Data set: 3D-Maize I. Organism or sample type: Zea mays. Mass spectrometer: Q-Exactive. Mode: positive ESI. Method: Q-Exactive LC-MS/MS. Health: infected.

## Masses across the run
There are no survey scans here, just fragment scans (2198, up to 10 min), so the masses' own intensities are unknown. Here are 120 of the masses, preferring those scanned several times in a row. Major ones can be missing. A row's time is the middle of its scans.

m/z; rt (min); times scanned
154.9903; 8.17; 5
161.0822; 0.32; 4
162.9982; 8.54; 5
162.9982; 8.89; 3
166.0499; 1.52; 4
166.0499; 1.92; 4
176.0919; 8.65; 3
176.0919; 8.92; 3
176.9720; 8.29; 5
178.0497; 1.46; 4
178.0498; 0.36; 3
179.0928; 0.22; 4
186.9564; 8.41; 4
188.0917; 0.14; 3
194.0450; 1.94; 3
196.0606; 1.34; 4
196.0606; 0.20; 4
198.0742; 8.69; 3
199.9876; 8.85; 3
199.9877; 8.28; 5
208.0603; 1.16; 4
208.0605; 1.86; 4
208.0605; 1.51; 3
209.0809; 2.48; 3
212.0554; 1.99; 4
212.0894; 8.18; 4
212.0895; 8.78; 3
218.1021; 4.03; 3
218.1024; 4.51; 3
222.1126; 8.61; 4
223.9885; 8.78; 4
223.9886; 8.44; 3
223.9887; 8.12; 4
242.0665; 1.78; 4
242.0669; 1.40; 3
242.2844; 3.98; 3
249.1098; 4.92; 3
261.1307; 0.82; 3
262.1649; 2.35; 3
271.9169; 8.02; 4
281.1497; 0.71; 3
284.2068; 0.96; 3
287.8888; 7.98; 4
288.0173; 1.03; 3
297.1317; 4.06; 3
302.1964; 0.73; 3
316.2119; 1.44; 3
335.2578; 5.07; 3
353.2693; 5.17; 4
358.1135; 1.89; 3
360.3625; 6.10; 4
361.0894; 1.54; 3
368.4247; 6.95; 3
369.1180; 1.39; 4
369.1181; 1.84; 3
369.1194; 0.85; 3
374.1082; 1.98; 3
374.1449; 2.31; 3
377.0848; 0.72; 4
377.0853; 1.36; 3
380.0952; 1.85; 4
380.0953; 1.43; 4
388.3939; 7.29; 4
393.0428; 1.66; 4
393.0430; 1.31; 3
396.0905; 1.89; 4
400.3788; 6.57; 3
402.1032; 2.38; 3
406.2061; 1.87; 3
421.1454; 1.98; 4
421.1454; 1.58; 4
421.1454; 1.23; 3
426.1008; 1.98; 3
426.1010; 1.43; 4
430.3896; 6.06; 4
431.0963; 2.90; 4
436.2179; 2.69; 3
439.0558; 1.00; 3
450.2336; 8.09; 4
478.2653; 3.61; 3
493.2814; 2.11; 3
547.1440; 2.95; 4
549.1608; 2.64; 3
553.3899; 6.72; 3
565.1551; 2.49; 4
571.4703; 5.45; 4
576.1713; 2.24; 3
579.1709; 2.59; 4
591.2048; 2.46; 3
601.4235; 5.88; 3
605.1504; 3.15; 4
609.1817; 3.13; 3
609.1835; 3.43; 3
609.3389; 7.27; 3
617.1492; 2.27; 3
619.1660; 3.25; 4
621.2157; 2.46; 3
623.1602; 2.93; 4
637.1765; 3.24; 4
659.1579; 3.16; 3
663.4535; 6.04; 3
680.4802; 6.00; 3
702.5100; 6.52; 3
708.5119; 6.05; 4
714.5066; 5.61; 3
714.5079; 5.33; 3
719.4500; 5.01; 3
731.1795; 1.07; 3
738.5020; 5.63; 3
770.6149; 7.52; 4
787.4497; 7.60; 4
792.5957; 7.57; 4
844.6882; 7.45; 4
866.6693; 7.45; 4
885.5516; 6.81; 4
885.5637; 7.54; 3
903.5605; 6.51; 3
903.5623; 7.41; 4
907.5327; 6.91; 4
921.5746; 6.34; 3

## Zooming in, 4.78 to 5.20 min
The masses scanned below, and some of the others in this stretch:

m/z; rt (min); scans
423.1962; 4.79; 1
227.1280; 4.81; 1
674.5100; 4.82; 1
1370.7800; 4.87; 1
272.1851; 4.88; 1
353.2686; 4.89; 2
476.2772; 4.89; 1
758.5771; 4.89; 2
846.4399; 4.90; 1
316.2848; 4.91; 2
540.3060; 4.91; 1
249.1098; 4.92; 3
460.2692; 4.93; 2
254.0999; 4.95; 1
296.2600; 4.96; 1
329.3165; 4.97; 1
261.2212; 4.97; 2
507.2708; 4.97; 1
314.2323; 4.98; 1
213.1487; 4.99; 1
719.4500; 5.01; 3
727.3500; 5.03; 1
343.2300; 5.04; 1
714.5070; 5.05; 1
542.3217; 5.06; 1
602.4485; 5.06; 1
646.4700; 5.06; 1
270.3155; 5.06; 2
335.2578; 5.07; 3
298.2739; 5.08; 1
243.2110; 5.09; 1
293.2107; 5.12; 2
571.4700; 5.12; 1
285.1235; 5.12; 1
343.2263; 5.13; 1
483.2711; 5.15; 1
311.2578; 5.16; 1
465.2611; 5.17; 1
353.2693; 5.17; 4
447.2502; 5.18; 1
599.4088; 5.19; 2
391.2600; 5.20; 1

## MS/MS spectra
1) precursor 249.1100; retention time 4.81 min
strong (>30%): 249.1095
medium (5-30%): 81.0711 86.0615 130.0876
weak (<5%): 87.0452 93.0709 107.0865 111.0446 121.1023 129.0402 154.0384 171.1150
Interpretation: Ion formula probably C12H18NaO4+. This scan alone may not settle the call.

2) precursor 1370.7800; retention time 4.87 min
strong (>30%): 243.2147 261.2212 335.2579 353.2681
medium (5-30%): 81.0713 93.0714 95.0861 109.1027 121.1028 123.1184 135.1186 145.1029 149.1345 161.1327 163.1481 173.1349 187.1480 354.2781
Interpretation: Fragments with one fitting formula: 163.1481 C12H19+, 161.1327 C12H17+, 95.0861 C7H11+.

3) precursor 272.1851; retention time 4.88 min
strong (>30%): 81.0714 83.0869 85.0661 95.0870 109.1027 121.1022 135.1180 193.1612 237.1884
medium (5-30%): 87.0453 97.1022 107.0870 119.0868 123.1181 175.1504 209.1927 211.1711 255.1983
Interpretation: Ion formula probably C14H26NO4+. This scan alone may not settle the call.

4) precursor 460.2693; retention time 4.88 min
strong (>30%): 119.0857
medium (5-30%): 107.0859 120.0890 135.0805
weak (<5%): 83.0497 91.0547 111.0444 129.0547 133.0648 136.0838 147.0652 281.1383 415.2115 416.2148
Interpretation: Likely formula C26H34O6 ([M+NH4]+, ion C26H38NO6+). This scan alone may not settle the call.
Annotated peaks: 415.2115 C24H31O6+; 135.0805 C9H11O+; 119.0857 C9H11+; 107.0859 C8H11+

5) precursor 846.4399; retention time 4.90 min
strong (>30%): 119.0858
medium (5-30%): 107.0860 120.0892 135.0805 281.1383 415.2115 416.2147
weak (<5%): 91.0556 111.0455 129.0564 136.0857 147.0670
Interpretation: Fragments with one fitting formula: 135.0805 C9H11O+, 119.0858 C9H11+, 107.0860 C8H11+.

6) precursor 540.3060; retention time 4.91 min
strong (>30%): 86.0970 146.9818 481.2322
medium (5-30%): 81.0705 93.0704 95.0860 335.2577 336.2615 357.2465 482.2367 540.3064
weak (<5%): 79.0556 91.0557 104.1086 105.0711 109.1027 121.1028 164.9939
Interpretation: Tentatively the lipid LPC 18:3 (C26H48NO7P, [M+Na]+).
Annotated peaks: 540.3064 precursor; 481.2322 C23H39NaO7P+; 146.9818 C2H5NaO4P+; 95.0860 C7H11+; 93.0704 C7H9+; 86.0970 C5H12N+; 81.0705 C6H9+

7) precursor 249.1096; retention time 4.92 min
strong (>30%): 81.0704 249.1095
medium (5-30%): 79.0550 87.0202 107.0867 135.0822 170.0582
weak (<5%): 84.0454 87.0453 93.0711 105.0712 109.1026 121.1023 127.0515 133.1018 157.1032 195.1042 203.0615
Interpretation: Ion formula probably C12H18NaO4+.
Annotated peaks: 249.1095 precursor; 170.0582 C8H10O4+•; 133.1018 C10H13+; 121.1023 C9H13+; 107.0867 C8H11+; 81.0704 C6H9+; 79.0550 C6H7+

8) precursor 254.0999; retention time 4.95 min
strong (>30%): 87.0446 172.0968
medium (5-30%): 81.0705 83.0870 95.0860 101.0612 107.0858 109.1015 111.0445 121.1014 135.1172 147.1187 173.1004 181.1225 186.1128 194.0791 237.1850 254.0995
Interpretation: [M+Na]+ of C10H17NO5; a weak lead is 2-[acetyl(2-acetyloxyethyl)amino]ethyl acetate, CC(=O)OCCN(CCOC(C)=O)C(C)=O or something close to it.
Annotated peaks: 254.0995 precursor; 194.0791 C8H13NNaO3+; 186.1128 C9H16NO3+; 172.0968 C8H14NO3+; 121.1014 C9H13+; 111.0445 C6H7O2+; 109.1015 C8H13+; 107.0858 C8H11+; 95.0860 C7H11+; 87.0446 C4H7O2+; 81.0705 C6H9+
Ranked candidates for C10H17NO5 [M+Na]+: 0.37 2-[acetyl(2-acetyloxyethyl)amino]ethyl acetate, CC(=O)OCCN(CCOC(C)=O)C(C)=O; 0.63 none of these

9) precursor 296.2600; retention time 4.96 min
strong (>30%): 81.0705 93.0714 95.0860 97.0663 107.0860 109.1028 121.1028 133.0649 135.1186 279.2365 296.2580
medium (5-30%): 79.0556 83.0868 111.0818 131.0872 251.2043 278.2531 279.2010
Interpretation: Ion formula probably C18H34NO2+. This scan alone may not settle the call.

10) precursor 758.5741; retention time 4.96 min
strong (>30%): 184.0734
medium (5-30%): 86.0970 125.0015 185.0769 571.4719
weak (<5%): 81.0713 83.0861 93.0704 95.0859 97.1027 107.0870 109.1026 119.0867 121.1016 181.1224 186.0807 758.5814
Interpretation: Lipid PC 34:2 (C42H80NO8P, [M+H]+); chains and positions are not fixed.
Annotated peaks: 184.0734 C5H15NO4P+; 86.0970 C5H12N+

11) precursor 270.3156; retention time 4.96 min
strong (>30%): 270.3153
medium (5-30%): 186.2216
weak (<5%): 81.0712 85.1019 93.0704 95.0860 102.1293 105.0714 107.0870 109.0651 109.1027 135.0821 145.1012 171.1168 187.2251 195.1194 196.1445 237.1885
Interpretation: Composition C18H40N+; not identified further.

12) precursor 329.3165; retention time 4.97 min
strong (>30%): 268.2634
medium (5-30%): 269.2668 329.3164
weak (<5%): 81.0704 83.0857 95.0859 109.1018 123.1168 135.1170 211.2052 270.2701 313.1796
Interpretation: Likely N,N-dimethyl-3-(tetradecanoylamino)propan-1-amine oxide, CCCCCCCCCCCCCC(=O)NCCC[N+](C)(C)[O-] or a close isomer (C19H40N2O2, [M+H]+).
Annotated peaks: 329.3164 precursor; 268.2634 C17H34NO+

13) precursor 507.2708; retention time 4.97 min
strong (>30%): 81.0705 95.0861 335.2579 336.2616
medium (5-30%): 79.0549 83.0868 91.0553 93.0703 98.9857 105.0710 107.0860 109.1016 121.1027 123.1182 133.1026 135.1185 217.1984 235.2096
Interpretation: Probably LPG 18:3, C24H43O9P, as [M+H]+.
Annotated peaks: 335.2579 C21H35O3+; 109.1016 C8H13+; 107.0860 C8H11+; 105.0710 C8H9+; 95.0861 C7H11+; 93.0703 C7H9+; 91.0553 C7H7+; 81.0705 C6H9+; 79.0549 C6H7+

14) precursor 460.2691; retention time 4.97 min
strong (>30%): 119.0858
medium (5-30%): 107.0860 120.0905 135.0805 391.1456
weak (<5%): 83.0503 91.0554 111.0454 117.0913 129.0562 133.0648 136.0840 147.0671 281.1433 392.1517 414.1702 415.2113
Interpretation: Likely formula C26H34O6 ([M+NH4]+, ion C26H38NO6+). This scan alone may not settle the call.
Annotated peaks: 415.2113 C24H31O6+; 135.0805 C9H11O+; 133.0648 C9H9O+; 119.0858 C9H11+; 117.0913 C6H13O2+; 107.0860 C8H11+

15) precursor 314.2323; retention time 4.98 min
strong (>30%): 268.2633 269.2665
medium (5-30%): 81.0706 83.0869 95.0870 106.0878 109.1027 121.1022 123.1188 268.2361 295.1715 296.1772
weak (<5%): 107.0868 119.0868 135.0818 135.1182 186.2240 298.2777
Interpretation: Likely formula C17H28O4 ([M+NH4]+, ion C17H32NO4+).

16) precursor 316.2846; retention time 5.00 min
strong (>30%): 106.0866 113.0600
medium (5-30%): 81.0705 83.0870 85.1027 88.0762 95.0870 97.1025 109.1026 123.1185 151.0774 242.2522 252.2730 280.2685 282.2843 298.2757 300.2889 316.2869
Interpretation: Composition C18H38NO3+; not identified further. This scan alone may not settle the call.
Annotated peaks: 316.2869 precursor; 298.2757 C18H36NO2+; 113.0600 C6H9O2+; 106.0866 C4H12NO2+; 88.0762 C4H10NO+; 81.0705 C6H9+

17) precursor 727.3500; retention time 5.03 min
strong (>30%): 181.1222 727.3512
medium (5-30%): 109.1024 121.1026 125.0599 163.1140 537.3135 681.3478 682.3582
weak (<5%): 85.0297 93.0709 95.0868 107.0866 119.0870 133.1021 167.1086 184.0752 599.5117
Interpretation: Neutral losses: CH2O2 to 681.3478. Fragments with one fitting formula: 133.1021 C10H13+, 125.0599 C7H9O2+.

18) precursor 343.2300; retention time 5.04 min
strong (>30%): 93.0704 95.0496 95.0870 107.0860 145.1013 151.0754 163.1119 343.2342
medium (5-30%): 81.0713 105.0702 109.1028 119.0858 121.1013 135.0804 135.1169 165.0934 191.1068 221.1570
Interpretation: Fragments with one fitting formula: 135.1169 C10H15+, 121.1013 C9H13+, 119.0858 C9H11+, 107.0860 C8H11+, 105.0702 C8H9+, 95.0496 C6H7O+, 93.0704 C7H9+. Candidate ion formulas, none certain: C19H35O3S+ 0.39.

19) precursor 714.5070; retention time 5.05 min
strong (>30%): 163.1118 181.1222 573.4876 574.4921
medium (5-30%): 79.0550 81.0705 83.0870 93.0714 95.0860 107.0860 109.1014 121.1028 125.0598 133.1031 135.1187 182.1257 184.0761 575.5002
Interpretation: Composition C39H73NO8P+; not identified further. Class: Glycerophospholipids. This scan alone may not settle the call.
Annotated peaks: 573.4876 C37H65O4+; 184.0761 C12H10NO+; 181.1222 C11H17O2+; 163.1118 C11H15O+; 125.0598 C7H9O2+; 109.1014 C8H13+; 107.0860 C8H11+; 95.0860 C7H11+; 81.0705 C6H9+; 79.0550 C6H7+

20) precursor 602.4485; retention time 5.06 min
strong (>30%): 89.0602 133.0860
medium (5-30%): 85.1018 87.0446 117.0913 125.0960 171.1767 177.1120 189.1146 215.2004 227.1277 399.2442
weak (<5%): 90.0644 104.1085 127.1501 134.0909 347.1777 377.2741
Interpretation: Likely formula C29H60O11 ([M+NH4]+, ion C29H64NO11+).
Annotated peaks: 227.1277 C12H19O4+; 215.2004 C13H27O2+; 177.1120 C8H17O4+; 133.0860 C6H13O3+; 125.0960 C8H13O+; 117.0913 C6H13O2+; 89.0602 C4H9O2+; 87.0446 C4H7O2+; 85.1018 C6H13+
Ranked candidates for C29H60O11 [M+NH4]+: 0.49 CCCCCCCCCOCCOCCOCCOCCOCCOCCOCCOCCOCCOCCO; 0.51 none of these

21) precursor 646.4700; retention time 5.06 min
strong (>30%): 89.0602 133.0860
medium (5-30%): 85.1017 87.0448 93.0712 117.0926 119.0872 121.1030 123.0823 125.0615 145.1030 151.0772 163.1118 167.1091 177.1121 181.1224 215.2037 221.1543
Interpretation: Fragments with one fitting formula: 133.0860 C6H13O3+, 89.0602 C4H9O2+, 87.0448 C4H7O2+, 85.1017 C6H13+.

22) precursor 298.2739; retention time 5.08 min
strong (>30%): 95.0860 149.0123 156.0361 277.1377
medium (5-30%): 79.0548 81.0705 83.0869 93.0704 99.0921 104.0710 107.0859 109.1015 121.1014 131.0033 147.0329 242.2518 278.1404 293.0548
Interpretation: Composition C18H36NO2+; not identified further. This scan alone may not settle the call. Some main peaks are unassigned, so the spectrum may be mixed.

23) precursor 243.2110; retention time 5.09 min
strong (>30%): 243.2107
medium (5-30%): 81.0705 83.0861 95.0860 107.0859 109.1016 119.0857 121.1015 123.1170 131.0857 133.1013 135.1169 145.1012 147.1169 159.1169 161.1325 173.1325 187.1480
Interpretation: Ion formula probably C18H27+.
Annotated peaks: 243.2107 precursor; 187.1480 C14H19+; 173.1325 C13H17+; 161.1325 C12H17+; 159.1169 C12H15+; 147.1169 C11H15+; 145.1012 C11H13+; 135.1169 C10H15+; 133.1013 C10H13+; 131.0857 C10H11+; 123.1170 C9H15+; 121.1015 C9H13+; 119.0857 C9H11+; 109.1016 C8H13+; 107.0859 C8H11+; 95.0860 C7H11+; 83.0861 C6H11+; 81.0705 C6H9+

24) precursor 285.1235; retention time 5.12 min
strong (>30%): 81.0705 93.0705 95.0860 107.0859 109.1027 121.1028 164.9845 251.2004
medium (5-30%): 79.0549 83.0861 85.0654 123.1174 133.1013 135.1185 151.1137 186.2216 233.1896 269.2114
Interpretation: Fragments with one fitting formula: 133.1013 C10H13+, 123.1174 C9H15+, 107.0859 C8H11+, 95.0860 C7H11+, 93.0705 C7H9+, 85.0654 C5H9O+, 83.0861 C6H11+, 81.0705 C6H9+, 79.0549 C6H7+.

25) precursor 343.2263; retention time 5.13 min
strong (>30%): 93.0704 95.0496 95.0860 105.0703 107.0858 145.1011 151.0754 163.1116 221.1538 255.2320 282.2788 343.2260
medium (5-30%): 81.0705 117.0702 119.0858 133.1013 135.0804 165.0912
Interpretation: Ion formula probably C22H31O3+. This scan alone may not settle the call.
Annotated peaks: 343.2260 precursor; 221.1538 C14H21O2+; 165.0912 C10H13O2+; 163.1116 C11H15O+; 151.0754 C9H11O2+; 145.1011 C11H13+; 135.0804 C9H11O+; 133.1013 C10H13+; 119.0858 C9H11+; 117.0702 C9H9+; 107.0858 C8H11+; 105.0703 C8H9+; 95.0860 C7H11+; 95.0496 C6H7O+; 93.0704 C7H9+; 81.0705 C6H9+

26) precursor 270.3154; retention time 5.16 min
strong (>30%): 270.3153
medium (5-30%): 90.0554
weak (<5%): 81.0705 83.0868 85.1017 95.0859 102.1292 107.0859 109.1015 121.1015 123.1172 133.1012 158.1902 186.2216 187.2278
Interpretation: Composition C18H40N+; not identified further.

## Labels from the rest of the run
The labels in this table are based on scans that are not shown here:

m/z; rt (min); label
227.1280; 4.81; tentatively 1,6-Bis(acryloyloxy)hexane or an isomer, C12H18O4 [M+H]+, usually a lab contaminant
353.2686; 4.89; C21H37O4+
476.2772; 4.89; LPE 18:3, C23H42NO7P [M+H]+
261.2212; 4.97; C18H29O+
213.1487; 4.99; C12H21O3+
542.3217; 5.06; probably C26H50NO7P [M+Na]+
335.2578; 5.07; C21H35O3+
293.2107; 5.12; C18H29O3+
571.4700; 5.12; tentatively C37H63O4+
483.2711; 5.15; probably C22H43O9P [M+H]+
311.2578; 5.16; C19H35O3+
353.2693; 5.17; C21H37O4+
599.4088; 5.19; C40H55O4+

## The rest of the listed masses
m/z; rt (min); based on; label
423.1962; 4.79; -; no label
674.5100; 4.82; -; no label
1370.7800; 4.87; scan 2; no label
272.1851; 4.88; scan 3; tentatively C14H26NO4+
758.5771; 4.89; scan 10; PC 34:2, C42H80NO8P [M+H]+
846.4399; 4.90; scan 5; no label
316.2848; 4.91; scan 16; probably C18H38NO3+
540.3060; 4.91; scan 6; tentatively LPC 18:3, C26H48NO7P [M+Na]+
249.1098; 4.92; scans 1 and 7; tentatively C12H18NaO4+
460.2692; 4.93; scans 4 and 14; probably C26H34O6 [M+NH4]+
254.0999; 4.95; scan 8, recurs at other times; tentatively 2-[acetyl(2-acetyloxyethyl)amino]ethyl acetate or an isomer, C10H17NO5 [M+Na]+, usually a lab contaminant (perhaps background, or a peak's tail)
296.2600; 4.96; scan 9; tentatively C18H34NO2+
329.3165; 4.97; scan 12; likely N,N-dimethyl-3-(tetradecanoylamino)propan-1-amine oxide or an isomer, C19H40N2O2 [M+H]+, usually a lab contaminant
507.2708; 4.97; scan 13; likely LPG 18:3, C24H43O9P [M+H]+
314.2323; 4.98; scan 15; probably C17H28O4 [M+NH4]+
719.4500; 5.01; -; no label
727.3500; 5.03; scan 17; no label
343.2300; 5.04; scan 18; no label
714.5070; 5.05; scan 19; probably C39H73NO8P+
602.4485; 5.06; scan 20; probably C29H60O11 [M+NH4]+
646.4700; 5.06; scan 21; no label
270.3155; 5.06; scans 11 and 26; probably C18H40N+
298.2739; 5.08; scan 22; probably C18H36NO2+ (the spectrum may be mixed)
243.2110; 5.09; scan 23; tentatively C18H27+
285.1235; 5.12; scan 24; no label
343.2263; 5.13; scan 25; tentatively C22H31O3+
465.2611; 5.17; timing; probably [M+H-H2O]+ of the molecule that gives 483.2711 (C22H43O9P)
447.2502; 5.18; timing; probably [M+H-2H2O]+ of the molecule that gives 483.2711 (C22H43O9P)
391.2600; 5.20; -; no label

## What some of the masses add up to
- At 5.15 min, 3 masses probably come from one molecule, C22H43O9P: 483.2711 [M+H]+, 465.2611 [M+H-H2O]+ and 447.2502 [M+H-2H2O]+.